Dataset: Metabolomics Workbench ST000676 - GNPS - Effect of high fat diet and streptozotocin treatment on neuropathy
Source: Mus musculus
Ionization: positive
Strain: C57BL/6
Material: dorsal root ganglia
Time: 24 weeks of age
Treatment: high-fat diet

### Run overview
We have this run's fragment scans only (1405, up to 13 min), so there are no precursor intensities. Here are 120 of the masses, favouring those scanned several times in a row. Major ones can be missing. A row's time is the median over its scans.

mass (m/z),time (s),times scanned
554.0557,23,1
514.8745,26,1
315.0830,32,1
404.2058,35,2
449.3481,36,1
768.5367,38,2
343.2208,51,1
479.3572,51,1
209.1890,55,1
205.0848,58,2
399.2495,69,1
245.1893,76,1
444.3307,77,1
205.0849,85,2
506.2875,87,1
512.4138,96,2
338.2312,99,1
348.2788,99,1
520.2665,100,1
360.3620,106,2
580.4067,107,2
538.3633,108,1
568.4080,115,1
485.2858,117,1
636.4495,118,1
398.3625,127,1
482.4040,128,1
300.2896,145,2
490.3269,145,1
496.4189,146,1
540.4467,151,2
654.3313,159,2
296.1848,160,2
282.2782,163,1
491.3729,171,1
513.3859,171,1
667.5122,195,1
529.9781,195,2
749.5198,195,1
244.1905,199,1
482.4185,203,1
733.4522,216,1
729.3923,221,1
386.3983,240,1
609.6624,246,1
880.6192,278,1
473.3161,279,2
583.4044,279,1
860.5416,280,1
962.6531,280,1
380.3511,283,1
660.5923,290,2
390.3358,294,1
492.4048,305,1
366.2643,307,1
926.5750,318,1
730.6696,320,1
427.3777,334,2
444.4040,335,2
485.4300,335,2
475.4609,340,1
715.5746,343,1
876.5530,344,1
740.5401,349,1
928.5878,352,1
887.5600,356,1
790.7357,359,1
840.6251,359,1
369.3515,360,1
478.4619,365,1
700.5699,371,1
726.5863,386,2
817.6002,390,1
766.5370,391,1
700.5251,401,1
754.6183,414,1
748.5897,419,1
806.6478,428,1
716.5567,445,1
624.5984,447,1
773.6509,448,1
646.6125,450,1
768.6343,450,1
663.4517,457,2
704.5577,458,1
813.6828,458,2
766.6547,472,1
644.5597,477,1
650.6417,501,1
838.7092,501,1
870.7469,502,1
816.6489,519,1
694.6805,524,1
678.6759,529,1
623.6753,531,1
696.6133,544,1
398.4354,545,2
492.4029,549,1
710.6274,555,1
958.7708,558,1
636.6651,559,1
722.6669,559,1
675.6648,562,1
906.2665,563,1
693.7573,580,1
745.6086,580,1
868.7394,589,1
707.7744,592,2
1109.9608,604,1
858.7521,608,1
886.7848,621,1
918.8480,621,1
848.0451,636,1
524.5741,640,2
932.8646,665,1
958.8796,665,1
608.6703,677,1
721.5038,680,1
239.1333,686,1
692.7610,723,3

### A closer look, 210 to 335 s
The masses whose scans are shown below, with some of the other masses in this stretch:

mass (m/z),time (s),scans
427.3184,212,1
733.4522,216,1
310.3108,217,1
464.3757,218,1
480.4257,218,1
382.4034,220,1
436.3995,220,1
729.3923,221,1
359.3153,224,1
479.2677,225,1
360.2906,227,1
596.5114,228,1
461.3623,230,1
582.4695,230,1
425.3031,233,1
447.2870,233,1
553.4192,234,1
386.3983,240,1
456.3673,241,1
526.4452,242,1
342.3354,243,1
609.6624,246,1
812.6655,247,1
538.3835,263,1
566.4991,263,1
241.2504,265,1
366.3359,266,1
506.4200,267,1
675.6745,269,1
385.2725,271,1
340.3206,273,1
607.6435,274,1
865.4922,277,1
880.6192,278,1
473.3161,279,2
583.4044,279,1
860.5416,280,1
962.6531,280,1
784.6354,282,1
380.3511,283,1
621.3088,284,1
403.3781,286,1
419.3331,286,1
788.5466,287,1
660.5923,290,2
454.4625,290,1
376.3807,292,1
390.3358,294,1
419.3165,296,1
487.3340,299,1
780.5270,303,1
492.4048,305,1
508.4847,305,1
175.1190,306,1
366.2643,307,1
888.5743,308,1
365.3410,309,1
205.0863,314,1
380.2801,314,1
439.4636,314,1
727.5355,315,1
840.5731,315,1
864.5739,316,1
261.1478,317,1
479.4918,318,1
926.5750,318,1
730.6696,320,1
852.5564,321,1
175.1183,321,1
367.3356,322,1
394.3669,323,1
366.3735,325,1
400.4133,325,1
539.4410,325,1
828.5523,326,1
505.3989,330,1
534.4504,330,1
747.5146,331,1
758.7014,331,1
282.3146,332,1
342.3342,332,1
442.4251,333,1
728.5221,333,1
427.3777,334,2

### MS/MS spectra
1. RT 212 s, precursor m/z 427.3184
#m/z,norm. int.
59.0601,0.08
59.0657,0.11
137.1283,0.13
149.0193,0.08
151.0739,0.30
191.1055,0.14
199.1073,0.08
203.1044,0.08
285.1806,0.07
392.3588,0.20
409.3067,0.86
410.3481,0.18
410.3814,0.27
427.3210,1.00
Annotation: Mass differences fit H2O to 409.3067. Small ions: 59.0601 C2H7N2+.

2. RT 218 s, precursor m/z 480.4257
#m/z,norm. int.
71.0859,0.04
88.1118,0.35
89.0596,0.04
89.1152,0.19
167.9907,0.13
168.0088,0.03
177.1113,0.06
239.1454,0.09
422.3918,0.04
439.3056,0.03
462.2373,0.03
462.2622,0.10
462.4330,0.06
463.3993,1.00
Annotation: Best ion formula, uncertain: C26H58NO6+.
Assigned peaks:
  71.0859 = C5H11+
  463.3993 = C26H55O6+ (loss of NH3)

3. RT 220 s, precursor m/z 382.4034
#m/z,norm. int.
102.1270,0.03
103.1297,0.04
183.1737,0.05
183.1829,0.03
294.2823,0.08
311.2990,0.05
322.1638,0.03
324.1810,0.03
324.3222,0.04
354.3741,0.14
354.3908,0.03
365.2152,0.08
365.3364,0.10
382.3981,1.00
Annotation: Best ion formula, uncertain: C25H52NO+.

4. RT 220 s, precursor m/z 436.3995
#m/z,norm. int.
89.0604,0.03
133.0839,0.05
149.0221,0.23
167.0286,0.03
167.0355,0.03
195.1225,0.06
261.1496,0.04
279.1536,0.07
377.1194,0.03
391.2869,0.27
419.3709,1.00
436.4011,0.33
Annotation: C24H54NO5+; most likely C24H50O5 as [M+NH4]+. No structure assigned. Class: Organooxygen compounds.
Assigned peaks:
  195.1225 = C8H19O5+
  419.3709 = C24H51O5+ (loss of NH3)
  436.4011 = C24H54NO5+ precursor
Ranked candidates for C24H50O5 [M+NH4]+:
  2-[2-[2-(2-hexadecoxyethoxy)ethoxy]ethoxy]ethanol, CCCCCCCCCCCCCCCCOCCOCCOCCOCCO 0.38
  not listed 0.62

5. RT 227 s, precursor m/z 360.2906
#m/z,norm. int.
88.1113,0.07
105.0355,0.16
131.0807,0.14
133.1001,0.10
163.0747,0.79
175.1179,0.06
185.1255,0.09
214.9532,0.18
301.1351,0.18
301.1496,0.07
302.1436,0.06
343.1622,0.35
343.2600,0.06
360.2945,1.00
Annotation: Small ions: 131.0807 C5H11N2O2+, 88.1113 C5H14N+.

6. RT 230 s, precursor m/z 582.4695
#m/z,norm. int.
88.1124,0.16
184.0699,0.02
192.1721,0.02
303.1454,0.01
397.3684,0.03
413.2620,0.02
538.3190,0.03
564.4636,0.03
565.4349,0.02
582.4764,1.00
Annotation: Formula candidates: C34H64NO6+ 0.12. Small ions: 88.1124 C5H14N+.

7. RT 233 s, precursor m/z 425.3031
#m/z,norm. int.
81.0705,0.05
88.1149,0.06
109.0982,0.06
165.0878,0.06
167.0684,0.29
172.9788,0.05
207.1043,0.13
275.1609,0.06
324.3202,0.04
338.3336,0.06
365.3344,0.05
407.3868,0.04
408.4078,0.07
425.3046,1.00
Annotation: Best ion formula, uncertain: C28H41O3+.

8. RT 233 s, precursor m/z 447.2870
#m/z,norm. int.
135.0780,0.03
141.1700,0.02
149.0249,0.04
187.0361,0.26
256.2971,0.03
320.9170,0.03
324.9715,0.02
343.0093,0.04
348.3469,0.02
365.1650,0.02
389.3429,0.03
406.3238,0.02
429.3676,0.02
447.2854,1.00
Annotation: Best ion formula, uncertain: C28H40NaO3+. Another ion of the same compound would help confirm this.
Assigned peaks:
  135.0780 = C7H12NaO+
  187.0361 = C9H8NaO3+
  447.2854 = C28H40NaO3+ precursor

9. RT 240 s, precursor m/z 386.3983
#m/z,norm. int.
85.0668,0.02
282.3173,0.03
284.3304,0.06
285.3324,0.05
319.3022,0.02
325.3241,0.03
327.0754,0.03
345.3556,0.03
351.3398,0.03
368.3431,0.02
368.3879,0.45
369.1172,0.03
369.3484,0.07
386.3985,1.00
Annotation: C24H52NO2+; most likely C24H51NO2 as [M+H]+. No structure assigned. This scan alone may not settle the call.
Assigned peaks:
  284.3304 = C19H42N+
  368.3879 = C24H50NO+ (loss of H2O)
  386.3985 = C24H52NO2+ precursor

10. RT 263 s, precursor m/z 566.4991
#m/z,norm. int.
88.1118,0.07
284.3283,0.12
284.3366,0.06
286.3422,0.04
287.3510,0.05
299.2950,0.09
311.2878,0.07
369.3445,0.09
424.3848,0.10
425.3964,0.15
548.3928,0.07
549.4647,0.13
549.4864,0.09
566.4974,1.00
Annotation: Small ions: 88.1118 C5H14N+.

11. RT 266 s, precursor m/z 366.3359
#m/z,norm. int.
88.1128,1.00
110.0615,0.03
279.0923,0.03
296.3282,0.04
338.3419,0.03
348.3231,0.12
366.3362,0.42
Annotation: Composition C23H44NO2+; not identified further.
Assigned peaks:
  88.1128 = C5H14N+
  366.3362 = C23H44NO2+ precursor
Ranked candidates for C23H43NO2 [M+H]+:
  N-pentyl-11-[(2S,3R)-3-pentyloxiran-2-yl]undec-9-enamide, CCCCCNC(=O)CCCCCCCC=CCC1OC1CCCCC 0.25
  not listed 0.75

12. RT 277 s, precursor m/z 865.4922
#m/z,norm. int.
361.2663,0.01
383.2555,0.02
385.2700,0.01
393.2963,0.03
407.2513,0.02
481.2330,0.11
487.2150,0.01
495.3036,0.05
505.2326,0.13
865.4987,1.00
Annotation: Best ion formula, uncertain: C48H75NaO10P+.
Assigned peaks:
  393.2963 = C22H42NaO4+
  865.4987 = C48H75NaO10P+ precursor

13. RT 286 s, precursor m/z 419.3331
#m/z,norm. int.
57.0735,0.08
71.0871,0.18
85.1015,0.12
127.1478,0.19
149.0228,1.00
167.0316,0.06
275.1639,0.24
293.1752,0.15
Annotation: Small ions: 127.1478 C9H19+, 85.1015 C6H13+.

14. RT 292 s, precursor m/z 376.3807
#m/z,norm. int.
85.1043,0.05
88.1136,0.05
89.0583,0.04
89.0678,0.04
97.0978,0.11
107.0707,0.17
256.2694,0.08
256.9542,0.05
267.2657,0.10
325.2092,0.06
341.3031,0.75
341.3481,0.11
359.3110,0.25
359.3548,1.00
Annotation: Best ion formula, uncertain: C22H50NO3+. This scan alone may not settle the call.

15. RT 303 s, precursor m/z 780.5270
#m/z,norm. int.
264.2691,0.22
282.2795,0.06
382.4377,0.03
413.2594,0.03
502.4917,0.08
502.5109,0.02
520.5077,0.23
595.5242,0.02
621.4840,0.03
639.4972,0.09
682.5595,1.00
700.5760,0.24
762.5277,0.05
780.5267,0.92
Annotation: C40H78NO11S+; most likely C40H77NO11S as [M+H]+. No structure assigned. Class: Sphingolipids.
Assigned peaks:
  264.2691 = C18H34N+
  282.2795 = C18H36NO+
  520.5077 = C34H66NO2+
  639.4972 = C38H71O5S+
  682.5595 = C40H76NO7+ (loss of H2O4S)
  700.5760 = C40H78NO8+ (loss of SO3)
  780.5267 = C40H78NO11S+ precursor

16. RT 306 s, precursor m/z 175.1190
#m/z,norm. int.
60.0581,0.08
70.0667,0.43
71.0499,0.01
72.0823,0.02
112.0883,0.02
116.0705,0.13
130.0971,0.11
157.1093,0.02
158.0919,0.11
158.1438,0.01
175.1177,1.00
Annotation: Neutral formula C6H14N4O2 ([M+H]+); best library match Arginine, SMILES N=C(N)NCCCC(N)C(=O)O. Belongs to Organic acids and derivatives > Carboxylic acids and derivatives.
Assigned peaks:
  71.0499 = C4H7O+
  116.0705 = C5H10NO2+ (loss of CH5N3)
  130.0971 = C5H12N3O+ (loss of CH3NO)
  158.0919 = C6H12N3O2+ (loss of NH3)
  175.1177 = C6H15N4O2+ precursor

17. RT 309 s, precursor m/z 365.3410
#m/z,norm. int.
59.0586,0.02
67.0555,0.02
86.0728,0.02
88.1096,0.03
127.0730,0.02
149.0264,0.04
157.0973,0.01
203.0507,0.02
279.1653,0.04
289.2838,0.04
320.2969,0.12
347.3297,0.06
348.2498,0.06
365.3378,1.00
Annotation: Mass differences fit H2O to 347.3297.

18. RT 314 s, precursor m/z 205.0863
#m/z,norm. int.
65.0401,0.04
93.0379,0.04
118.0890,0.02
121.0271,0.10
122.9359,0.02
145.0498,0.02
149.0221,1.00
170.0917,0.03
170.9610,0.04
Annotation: Best ion formula, uncertain: C12H13O3+. This scan alone may not settle the call.
Assigned peaks:
  149.0221 = C8H5O3+ (loss of C4H8)
Ranked candidates for C12H14O4 [M+H-H2O]+:
  Monobutyl phthalate, CCCCOC(=O)c1ccccc1C(=O)O 0.43
  not listed 0.57

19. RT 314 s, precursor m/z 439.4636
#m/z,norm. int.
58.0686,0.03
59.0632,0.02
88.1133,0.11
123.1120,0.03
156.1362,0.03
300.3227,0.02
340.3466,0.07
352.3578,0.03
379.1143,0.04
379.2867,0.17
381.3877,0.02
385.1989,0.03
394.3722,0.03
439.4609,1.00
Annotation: Composition C28H59N2O+; not identified further. This scan alone may not settle the call.

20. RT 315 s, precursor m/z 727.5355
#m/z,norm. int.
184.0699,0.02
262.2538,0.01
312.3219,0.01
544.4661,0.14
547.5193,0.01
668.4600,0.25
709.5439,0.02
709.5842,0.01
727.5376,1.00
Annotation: Likely the lipid SM 33:1;O3 (C38H77N2O7P, [M+Na]+).
Assigned peaks:
  668.4600 = C35H68NNaO7P+ (loss of C3H9N)
  727.5376 = C38H77N2NaO7P+ precursor

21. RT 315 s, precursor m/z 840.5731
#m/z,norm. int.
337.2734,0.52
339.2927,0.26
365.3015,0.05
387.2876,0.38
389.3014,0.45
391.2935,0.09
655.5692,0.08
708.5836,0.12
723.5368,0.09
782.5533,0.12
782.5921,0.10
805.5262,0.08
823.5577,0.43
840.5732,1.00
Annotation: Composition C46H83NO10P+; not identified further. Class: Glycerophospholipids.
Assigned peaks:
  337.2734 = C21H37O3+
  339.2927 = C24H37N+•
  387.2876 = C25H39O3+
  655.5692 = C43H75O4+
  708.5836 = C43H81O5P+•
  840.5732 = C46H83NO10P+ precursor

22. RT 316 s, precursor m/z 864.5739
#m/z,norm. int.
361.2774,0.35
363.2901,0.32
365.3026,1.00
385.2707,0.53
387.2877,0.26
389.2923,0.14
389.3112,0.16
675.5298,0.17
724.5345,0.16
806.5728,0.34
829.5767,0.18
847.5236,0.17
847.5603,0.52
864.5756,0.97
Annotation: Best ion formula, uncertain: C48H83NO10P+. Class: Glycerophospholipids.
Assigned peaks:
  361.2774 = C26H35N+•
  363.2901 = C23H39O3+
  365.3026 = C23H41O3+
  385.2707 = C18H42O6P+
  387.2877 = C25H39O3+
  389.2923 = C24H39NO3+•
  864.5756 = C48H83NO10P+ precursor

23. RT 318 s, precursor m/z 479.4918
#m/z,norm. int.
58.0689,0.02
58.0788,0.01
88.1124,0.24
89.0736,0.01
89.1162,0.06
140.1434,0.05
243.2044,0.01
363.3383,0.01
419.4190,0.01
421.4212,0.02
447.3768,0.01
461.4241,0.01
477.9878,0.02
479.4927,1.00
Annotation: Formula candidates: C31H63N2O+ 0.17. Small ions: 140.1434 C9H18N+, 88.1124 C5H14N+.

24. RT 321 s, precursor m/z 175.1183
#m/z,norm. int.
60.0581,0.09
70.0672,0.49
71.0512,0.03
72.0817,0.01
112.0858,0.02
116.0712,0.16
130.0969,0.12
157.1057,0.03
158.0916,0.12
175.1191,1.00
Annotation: C6H14N4O2, seen as [M+H]+. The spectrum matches Arginine, N=C(N)NCCCC(N)C(=O)O (MSI level 2). Belongs to Organic acids and derivatives / Carboxylic acids and derivatives.
Assigned peaks:
  72.0817 = C4H10N+
  112.0858 = C5H10N3+ (loss of CH5NO2)
  116.0712 = C5H10NO2+ (loss of CH5N3)
  130.0969 = C5H12N3O+ (loss of CH3NO)
  158.0916 = C6H12N3O2+ (loss of NH3)
  175.1191 = C6H15N4O2+ precursor

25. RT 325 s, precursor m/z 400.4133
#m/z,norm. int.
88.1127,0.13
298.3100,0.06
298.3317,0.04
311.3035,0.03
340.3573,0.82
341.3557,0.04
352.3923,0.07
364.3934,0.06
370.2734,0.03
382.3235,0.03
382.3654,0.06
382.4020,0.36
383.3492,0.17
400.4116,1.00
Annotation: Best ion formula, uncertain: C25H54NO2+.
Assigned peaks:
  88.1127 = C5H14N+
  298.3100 = C19H40NO+
  340.3573 = C22H46NO+ (loss of C3H8O)
  352.3923 = C24H50N+ (loss of CH4O2)
  364.3934 = C25H50N+ (loss of 2 H2O)
  382.4020 = C25H52NO+ (loss of H2O)
  400.4116 = C25H54NO2+ precursor

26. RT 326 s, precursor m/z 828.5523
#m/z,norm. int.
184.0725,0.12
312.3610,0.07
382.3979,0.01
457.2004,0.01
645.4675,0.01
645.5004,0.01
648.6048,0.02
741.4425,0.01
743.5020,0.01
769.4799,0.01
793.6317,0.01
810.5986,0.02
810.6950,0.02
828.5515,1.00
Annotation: C48H79NO8P+; most likely C48H78NO8P as [M+H]+. No structure assigned. Class: Glycerophospholipids.
Assigned peaks:
  184.0725 = C5H15NO4P+
  312.3610 = C21H46N+
  648.6048 = C45H78NO+
  743.5020 = C44H72O7P+ (loss of C4H7NO)
  769.4799 = C45H70O8P+ (loss of C3H9N)
  828.5515 = C48H79NO8P+ precursor

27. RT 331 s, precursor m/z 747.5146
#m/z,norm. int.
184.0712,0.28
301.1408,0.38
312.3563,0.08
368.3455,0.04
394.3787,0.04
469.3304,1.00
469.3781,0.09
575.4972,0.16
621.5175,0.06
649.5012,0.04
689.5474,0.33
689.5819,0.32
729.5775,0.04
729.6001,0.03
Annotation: Best ion formula, uncertain: C40H76O10P+. Another ion of the same compound would help confirm this.
Assigned peaks:
  301.1408 = C11H26O7P+
  469.3304 = C23H50O7P+
  469.3781 = C28H54O3P+
  649.5012 = C39H69O7+

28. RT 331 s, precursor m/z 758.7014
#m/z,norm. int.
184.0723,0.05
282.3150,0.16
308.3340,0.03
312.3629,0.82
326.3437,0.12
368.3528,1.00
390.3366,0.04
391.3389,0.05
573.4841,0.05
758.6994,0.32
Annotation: Formula candidates: C49H92NO4+ 0.78. Assuming C49H92NO4+: peaks explained: 573.4841 C37H65O4+, 390.3366 C25H44NO2+, 368.3528 C23H46NO2+, 312.3629 C21H46N+, 282.3150 C19H40N+.

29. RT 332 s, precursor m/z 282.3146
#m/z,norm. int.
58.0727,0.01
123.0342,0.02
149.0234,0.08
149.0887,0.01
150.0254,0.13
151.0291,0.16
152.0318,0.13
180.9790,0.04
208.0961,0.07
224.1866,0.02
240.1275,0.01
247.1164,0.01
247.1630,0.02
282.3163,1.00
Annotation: Composition C19H40N+; not identified further. May be an in-source fragment.

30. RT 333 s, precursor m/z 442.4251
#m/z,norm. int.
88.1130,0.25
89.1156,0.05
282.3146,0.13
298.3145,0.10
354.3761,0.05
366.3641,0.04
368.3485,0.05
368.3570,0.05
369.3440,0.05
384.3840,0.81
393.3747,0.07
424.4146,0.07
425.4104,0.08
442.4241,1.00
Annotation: A weak lead: Cer 27:0;O2, C27H55NO3, [M+H]+. This scan alone may not settle the call.
Assigned peaks:
  88.1130 = C5H14N+
  282.3146 = C19H40N+
  384.3840 = C24H50NO2+ (loss of C3H6O)
  393.3747 = C26H49O2+
  424.4146 = C27H54NO2+ (loss of H2O)
  442.4241 = C27H56NO3+ precursor

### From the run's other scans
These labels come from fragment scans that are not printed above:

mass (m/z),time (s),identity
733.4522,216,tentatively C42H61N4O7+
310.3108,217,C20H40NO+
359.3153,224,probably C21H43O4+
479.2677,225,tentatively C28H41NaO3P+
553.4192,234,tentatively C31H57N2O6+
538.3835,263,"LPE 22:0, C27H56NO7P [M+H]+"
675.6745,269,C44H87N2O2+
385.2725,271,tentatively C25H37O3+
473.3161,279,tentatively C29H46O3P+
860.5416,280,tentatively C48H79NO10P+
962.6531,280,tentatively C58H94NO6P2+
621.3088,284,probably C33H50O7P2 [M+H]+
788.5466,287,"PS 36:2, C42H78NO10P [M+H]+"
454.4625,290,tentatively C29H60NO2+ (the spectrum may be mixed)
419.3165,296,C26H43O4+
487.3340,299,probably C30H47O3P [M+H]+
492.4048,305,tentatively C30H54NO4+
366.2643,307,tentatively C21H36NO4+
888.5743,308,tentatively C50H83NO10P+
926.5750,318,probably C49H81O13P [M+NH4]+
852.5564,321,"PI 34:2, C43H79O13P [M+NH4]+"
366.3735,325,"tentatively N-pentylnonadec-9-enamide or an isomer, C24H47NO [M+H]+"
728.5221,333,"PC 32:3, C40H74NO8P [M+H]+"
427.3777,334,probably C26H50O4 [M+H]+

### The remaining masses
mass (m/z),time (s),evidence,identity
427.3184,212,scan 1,unlabelled
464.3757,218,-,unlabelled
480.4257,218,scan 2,tentatively C26H58NO6+
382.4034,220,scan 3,tentatively C25H52NO+
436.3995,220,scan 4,probably C24H50O5 [M+NH4]+
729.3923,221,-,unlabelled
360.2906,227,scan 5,unlabelled
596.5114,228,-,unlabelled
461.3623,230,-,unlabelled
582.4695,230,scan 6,unlabelled
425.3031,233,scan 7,tentatively C28H41O3+
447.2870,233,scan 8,tentatively C28H40NaO3+
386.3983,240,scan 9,probably C24H51NO2 [M+H]+
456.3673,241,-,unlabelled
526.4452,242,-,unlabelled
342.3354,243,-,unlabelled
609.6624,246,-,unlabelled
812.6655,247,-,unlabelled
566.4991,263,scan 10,unlabelled
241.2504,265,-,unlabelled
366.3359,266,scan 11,C23H44NO2+
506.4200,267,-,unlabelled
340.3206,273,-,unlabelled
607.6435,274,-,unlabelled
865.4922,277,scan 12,tentatively C48H75NaO10P+
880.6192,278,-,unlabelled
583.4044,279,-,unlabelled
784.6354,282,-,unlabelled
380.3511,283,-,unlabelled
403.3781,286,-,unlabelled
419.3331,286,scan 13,unlabelled
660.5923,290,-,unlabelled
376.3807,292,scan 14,tentatively C22H50NO3+
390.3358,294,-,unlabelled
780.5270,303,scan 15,probably C40H77NO11S [M+H]+
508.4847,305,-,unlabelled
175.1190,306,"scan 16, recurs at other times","putatively Arginine, C6H14N4O2 [M+H]+ (perhaps background, or a peak's tail)"
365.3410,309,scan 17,unlabelled
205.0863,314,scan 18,tentatively C12H13O3+
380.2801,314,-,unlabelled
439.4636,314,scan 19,probably C28H59N2O+
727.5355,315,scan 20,"likely SM 33:1;O3, C38H77N2O7P [M+Na]+"
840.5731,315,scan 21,C46H83NO10P+
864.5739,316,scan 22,tentatively C48H83NO10P+
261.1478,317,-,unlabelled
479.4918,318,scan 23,unlabelled
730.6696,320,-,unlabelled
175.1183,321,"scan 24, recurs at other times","putatively Arginine, C6H14N4O2 [M+H]+ (perhaps background, or a peak's tail)"
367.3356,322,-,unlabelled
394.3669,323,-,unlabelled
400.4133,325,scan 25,tentatively C25H54NO2+
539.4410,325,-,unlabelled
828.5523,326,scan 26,probably C48H78NO8P [M+H]+
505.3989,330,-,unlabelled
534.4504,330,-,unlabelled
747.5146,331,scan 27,tentatively C40H76O10P+
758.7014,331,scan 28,unlabelled
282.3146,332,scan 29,probably C19H40N+
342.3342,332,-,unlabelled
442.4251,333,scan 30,"tentatively Cer 27:0;O2, C27H55NO3 [M+H]+"